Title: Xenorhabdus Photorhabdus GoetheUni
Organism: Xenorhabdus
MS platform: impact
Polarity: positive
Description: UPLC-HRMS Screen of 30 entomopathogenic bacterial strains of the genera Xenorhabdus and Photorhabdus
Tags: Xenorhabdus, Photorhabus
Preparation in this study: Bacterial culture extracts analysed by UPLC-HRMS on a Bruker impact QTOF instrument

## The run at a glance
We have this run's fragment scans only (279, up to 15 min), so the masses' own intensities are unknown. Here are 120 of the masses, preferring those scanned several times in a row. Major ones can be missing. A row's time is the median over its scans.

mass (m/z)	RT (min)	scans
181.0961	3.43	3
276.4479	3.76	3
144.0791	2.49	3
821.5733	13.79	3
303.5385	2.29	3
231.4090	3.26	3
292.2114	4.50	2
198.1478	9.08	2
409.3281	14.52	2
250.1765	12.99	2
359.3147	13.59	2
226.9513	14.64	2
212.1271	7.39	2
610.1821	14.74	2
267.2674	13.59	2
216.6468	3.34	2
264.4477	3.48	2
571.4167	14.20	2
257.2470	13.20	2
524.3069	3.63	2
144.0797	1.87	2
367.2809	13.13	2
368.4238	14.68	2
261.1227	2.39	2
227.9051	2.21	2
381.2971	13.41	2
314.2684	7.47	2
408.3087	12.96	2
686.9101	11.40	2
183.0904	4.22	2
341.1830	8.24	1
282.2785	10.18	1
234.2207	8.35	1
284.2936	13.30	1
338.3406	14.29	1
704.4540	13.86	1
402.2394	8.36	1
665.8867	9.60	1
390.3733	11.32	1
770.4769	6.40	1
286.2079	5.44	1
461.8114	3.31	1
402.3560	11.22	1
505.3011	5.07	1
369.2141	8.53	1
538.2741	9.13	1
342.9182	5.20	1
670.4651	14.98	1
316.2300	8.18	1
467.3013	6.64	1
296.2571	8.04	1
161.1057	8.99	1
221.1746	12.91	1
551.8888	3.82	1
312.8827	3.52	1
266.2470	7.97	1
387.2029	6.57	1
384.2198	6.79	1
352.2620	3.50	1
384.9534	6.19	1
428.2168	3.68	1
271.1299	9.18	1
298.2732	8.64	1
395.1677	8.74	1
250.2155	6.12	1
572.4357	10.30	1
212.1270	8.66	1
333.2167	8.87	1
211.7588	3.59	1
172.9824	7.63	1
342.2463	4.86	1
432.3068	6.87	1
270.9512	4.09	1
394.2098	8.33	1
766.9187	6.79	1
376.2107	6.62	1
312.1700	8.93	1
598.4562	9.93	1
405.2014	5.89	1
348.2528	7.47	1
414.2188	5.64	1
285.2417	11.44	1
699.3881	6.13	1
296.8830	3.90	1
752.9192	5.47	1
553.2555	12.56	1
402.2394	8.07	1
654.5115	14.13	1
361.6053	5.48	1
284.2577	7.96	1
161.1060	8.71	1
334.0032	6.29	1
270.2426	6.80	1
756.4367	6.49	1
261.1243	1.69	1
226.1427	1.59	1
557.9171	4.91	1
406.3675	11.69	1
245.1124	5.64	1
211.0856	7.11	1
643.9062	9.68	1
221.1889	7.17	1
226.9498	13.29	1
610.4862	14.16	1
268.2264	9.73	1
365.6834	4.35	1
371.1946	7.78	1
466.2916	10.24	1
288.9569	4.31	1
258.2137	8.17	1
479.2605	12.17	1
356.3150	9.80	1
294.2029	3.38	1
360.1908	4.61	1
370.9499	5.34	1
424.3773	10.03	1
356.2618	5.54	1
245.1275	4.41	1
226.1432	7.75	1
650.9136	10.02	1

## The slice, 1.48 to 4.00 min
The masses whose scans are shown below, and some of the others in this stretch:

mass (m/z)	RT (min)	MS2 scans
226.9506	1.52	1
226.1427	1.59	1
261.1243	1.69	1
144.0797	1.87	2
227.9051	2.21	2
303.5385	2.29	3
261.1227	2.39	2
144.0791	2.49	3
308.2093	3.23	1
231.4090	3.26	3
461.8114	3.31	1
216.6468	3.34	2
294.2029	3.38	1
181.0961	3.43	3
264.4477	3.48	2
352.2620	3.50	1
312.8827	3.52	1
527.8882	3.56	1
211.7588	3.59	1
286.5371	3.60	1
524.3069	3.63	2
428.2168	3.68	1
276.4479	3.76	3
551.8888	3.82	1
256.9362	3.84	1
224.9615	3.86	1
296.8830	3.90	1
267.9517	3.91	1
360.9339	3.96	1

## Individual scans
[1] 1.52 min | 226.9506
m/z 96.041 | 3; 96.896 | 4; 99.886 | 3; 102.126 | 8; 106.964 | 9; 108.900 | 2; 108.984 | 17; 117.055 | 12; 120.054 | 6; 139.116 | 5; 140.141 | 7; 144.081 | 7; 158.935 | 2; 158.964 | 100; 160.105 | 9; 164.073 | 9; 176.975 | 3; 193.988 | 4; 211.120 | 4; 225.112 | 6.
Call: No formula scored well. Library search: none.

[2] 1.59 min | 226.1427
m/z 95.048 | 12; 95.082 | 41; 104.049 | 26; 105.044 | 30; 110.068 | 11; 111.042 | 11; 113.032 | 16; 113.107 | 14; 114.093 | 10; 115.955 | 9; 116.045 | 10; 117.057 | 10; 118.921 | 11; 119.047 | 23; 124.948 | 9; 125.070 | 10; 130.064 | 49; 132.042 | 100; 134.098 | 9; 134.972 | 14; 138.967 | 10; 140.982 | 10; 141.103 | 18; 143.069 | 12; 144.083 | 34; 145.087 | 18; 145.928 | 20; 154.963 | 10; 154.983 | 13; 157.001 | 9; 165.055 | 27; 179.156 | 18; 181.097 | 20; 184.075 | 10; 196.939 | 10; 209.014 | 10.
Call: Best ion formula, uncertain: C12H20NO3+. Much of the strong signal is not assigned to this ion.

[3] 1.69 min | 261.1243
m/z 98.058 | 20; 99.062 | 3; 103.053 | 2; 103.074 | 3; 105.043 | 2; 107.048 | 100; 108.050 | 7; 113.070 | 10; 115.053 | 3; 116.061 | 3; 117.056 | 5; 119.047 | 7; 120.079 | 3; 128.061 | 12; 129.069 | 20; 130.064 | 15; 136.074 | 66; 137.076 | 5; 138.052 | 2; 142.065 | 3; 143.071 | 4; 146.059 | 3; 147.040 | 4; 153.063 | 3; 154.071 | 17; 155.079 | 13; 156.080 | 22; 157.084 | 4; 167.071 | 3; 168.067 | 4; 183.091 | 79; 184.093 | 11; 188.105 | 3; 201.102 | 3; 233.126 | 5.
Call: [M+H]+ of C14H16N2O3; a weak lead is cyclo(tyrosyl-prolyl), O=C1NC(Cc2ccc(O)cc2)C(=O)N2CCCC12 or something close to it. Likely class: Carboxylic acids and derivatives.
Assigned peaks: 233.126 C13H17N2O2+ (CO lost); 183.091 C12H11N2+ (C2H6O3 lost); 156.080 C11H10N+ (C3H7NO3 lost); 155.079 C7H11N2O2+ (C7H6O lost); 136.074 C8H10NO+ (C6H7NO2 lost); 130.064 C9H8N+ (C5H9NO3 lost); 129.069 C10H9+ (C4H8N2O3 lost); 119.047 C8H7O+ (C6H10N2O2 lost); 113.070 C5H9N2O+ (C9H8O2 lost); 107.048 C7H7O+ (C7H10N2O2 lost); 98.058 C5H8NO+ (C9H9NO2 lost)

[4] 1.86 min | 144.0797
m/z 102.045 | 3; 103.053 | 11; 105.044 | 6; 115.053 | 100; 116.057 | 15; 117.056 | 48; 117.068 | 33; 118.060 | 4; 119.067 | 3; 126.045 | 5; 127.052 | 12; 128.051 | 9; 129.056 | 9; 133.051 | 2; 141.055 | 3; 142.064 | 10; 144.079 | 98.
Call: The ion is C10H10N+. Likely class: Indoles and derivatives.
Assigned peaks: 144.079 precursor; 127.052 C10H7+ (NH3 lost); 117.068 C9H9+ (HCN lost); 115.053 C9H7+ (CH3N lost); 103.053 C8H7+ (C2H3N lost)

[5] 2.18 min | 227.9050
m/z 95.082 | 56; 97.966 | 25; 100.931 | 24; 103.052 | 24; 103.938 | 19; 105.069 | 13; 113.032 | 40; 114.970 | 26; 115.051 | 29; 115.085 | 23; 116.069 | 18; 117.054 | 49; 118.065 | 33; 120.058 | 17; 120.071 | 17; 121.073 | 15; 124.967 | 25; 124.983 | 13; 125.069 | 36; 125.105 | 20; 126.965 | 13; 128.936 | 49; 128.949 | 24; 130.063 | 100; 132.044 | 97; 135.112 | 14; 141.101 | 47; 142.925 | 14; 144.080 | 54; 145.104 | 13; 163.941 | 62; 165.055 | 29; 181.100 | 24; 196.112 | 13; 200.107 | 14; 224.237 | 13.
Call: No formula scored well. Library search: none.

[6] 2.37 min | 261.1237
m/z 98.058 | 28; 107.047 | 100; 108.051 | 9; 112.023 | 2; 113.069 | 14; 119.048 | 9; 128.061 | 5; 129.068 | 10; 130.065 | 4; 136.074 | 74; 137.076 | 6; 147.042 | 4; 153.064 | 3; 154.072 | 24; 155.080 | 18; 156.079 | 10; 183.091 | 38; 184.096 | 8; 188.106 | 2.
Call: C14H16N2O3, [M+H]+: cyclo(tyrosyl-prolyl) or an isomer (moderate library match). C1CC2C(O)=NC(Cc3ccc(O)cc3)C(=O)N2C1. Compound class: Organic acids and derivatives / Carboxylic acids and derivatives.
Assigned peaks: 188.106 C12H14NO+ (C2H3NO2 lost); 155.080 C7H11N2O2+ (C7H6O lost); 153.064 C7H9N2O2+ (C7H8O lost); 147.042 C9H7O2+ (C5H10N2O lost); 136.074 C8H10NO+ (C6H7NO2 lost); 119.048 C8H7O+ (C6H10N2O2 lost); 113.069 C5H9N2O+ (C9H8O2 lost); 107.047 C7H7O+ (C7H10N2O2 lost); 98.058 C5H8NO+ (C9H9NO2 lost)

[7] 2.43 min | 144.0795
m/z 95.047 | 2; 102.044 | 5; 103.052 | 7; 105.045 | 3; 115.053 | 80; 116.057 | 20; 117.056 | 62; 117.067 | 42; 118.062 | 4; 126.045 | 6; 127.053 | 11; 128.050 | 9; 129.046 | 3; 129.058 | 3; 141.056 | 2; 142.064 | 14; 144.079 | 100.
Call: The ion is C10H10N+. Likely class: Indoles and derivatives.
Assigned peaks: 144.079 precursor; 127.053 C10H7+ (NH3 lost); 115.053 C9H7+ (CH3N lost); 103.052 C8H7+ (C2H3N lost)

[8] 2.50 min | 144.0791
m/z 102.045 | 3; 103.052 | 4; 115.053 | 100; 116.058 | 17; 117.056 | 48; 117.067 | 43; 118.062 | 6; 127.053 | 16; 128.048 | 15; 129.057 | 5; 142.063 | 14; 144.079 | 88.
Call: The ion is C10H10N+. Likely class: Indoles and derivatives.
Assigned peaks: 144.079 precursor; 128.048 C9H6N+ (CH4 lost); 127.053 C10H7+ (NH3 lost); 117.067 C9H9+ (HCN lost); 115.053 C9H7+ (CH3N lost); 103.052 C8H7+ (C2H3N lost)

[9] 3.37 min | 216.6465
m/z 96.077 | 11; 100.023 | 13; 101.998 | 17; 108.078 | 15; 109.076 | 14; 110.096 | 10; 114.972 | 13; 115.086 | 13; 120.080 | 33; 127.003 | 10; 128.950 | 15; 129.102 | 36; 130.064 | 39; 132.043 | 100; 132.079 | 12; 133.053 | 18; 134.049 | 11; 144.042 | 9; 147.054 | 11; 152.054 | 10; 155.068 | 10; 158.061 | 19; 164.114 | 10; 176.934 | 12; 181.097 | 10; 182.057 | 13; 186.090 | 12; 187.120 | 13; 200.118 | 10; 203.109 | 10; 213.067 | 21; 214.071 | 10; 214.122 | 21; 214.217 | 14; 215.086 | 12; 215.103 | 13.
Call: No formula scored well. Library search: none.

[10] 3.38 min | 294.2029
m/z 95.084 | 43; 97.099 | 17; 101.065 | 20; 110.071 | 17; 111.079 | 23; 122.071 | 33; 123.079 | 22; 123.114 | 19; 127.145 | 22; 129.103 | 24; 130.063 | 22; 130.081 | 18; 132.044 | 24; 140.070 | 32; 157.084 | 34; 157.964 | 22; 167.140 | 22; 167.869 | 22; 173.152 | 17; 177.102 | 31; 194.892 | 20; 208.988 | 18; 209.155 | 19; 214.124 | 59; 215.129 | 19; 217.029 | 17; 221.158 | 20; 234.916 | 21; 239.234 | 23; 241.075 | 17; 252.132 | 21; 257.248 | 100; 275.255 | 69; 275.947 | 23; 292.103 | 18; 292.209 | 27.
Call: Fragments with one fitting formula: 127.145 C9H19+, 97.099 C7H13+. No formula scored well. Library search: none.

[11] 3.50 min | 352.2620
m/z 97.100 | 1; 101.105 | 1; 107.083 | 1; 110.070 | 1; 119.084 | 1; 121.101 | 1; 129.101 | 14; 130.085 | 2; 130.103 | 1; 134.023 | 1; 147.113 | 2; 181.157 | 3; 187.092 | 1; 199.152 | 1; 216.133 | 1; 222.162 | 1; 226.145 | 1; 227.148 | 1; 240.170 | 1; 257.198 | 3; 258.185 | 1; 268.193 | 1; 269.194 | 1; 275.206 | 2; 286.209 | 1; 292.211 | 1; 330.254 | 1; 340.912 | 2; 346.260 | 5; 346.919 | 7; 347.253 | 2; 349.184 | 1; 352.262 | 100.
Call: Fragments with one fitting formula: 121.101 C9H13+, 101.105 C5H13N2+, 97.100 C7H13+. No formula scored well. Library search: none.

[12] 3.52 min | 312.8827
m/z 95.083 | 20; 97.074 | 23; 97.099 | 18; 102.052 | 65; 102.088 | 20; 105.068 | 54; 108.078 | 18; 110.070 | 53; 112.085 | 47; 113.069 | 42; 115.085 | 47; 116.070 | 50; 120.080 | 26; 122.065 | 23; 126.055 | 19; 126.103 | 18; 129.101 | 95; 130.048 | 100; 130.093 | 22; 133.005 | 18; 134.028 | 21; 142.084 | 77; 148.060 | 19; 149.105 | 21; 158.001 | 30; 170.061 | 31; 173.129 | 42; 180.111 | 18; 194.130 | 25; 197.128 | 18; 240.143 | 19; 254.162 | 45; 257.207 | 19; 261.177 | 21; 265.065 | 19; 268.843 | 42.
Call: Fragments with one fitting formula: 102.052 C4H8NO2+, 97.099 C7H13+. No formula scored well. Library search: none.

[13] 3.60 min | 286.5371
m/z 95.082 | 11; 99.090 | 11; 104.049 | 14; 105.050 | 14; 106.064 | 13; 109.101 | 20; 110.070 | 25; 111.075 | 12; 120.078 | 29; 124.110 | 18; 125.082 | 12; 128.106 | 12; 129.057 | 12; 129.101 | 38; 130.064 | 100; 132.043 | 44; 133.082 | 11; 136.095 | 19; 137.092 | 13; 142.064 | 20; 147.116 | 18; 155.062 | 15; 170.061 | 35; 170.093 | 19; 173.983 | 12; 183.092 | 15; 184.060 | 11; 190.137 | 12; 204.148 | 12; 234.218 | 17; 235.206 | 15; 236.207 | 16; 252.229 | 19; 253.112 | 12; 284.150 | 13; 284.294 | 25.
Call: No formula scored well. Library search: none.

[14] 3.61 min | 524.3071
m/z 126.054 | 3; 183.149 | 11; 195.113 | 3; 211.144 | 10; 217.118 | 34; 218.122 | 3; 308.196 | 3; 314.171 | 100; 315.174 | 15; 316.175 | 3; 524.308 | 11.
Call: Ion C25H42N5O7+, likely [M+H]+ of C25H41N5O7; structure open. Likely class: Polypeptides.
Assigned peaks: 524.308 precursor; 211.144 C11H19N2O2+; 183.149 C10H19N2O+
Candidates for C25H41N5O7 [M+H]+, with the chance of each: CCC(C)C(NC(=O)C1CCCN1)C(=O)N1CCCC1C(=O)N1CCCC1C(=O)NC(C(=O)O)C(C)O (in silico), p=0.16; CC(C)CC(NC(=O)C1CCCN1)C(=O)N1CCCC1C(=O)N1CCCC1C(=O)NC(C(=O)O)C(C)O (in silico), p=0.08; something else, p=0.76

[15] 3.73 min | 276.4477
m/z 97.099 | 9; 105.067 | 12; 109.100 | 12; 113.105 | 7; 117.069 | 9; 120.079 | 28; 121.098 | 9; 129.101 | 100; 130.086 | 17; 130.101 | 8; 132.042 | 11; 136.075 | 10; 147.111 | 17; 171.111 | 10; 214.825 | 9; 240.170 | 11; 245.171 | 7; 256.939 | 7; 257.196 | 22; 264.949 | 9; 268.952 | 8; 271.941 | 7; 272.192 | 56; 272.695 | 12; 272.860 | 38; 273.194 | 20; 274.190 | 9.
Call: No formula scored well. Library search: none.

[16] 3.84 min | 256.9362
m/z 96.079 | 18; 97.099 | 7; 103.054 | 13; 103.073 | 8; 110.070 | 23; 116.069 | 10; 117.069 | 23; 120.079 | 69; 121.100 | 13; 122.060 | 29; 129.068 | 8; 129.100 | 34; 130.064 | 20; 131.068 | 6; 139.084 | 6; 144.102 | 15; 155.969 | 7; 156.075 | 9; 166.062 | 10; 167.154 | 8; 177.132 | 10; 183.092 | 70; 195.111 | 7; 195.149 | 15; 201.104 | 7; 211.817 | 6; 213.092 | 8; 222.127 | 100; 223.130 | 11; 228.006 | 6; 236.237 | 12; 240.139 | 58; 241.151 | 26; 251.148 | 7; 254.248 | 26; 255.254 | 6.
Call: No formula scored well. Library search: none.

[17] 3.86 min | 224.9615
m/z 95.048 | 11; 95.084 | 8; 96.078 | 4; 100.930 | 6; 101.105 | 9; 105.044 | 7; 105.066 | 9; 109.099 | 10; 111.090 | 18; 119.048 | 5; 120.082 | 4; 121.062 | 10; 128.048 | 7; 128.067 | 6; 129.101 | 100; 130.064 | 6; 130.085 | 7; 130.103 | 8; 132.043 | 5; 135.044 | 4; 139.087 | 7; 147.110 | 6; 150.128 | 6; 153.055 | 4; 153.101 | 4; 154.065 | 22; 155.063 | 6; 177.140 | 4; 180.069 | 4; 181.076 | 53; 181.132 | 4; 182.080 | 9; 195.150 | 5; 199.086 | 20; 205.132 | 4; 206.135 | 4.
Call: No formula scored well. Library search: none.

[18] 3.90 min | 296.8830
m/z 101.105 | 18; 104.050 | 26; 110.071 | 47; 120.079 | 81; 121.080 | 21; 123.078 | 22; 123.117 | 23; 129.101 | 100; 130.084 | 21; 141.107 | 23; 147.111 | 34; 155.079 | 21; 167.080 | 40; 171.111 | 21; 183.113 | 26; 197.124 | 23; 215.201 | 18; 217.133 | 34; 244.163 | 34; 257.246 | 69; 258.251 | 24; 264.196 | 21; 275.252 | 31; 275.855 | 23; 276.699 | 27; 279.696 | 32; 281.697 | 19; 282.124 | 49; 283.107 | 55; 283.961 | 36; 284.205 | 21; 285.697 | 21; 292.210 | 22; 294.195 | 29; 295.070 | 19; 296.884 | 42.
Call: No formula scored well. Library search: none.

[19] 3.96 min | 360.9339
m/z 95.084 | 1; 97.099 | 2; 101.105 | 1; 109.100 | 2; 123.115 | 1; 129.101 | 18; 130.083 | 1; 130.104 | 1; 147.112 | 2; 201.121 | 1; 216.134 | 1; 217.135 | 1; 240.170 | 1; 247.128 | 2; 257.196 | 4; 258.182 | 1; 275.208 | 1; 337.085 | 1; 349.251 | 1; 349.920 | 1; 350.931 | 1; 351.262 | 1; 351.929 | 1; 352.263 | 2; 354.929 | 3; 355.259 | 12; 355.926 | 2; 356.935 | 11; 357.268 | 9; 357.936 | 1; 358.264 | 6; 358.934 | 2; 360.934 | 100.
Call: Fragments with one fitting formula: 101.105 C5H13N2+, 97.099 C7H13+. No formula scored well. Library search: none.

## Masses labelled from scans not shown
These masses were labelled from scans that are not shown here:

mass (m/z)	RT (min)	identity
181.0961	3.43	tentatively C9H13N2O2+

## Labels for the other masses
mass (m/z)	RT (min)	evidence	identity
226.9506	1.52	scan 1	no label
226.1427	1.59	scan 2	tentatively C12H20NO3+ (the spectrum may be mixed)
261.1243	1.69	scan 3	tentatively cyclo(tyrosyl-prolyl) or an isomer, C14H16N2O3 [M+H]+
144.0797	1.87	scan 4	C10H10N+
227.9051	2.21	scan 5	no label
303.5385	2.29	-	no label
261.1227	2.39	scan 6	tentatively cyclo(tyrosyl-prolyl) or an isomer, C14H16N2O3 [M+H]+
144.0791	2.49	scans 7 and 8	C10H10N+
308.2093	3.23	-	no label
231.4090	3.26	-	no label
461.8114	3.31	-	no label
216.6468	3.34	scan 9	no label
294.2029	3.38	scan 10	no label
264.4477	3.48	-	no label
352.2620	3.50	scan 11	no label
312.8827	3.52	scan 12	no label
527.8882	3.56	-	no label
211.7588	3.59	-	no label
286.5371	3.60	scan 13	no label
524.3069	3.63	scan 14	probably C25H41N5O7 [M+H]+
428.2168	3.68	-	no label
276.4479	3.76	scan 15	no label
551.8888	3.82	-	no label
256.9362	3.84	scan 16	no label
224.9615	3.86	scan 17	no label
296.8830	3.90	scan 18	no label
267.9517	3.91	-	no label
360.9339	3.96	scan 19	no label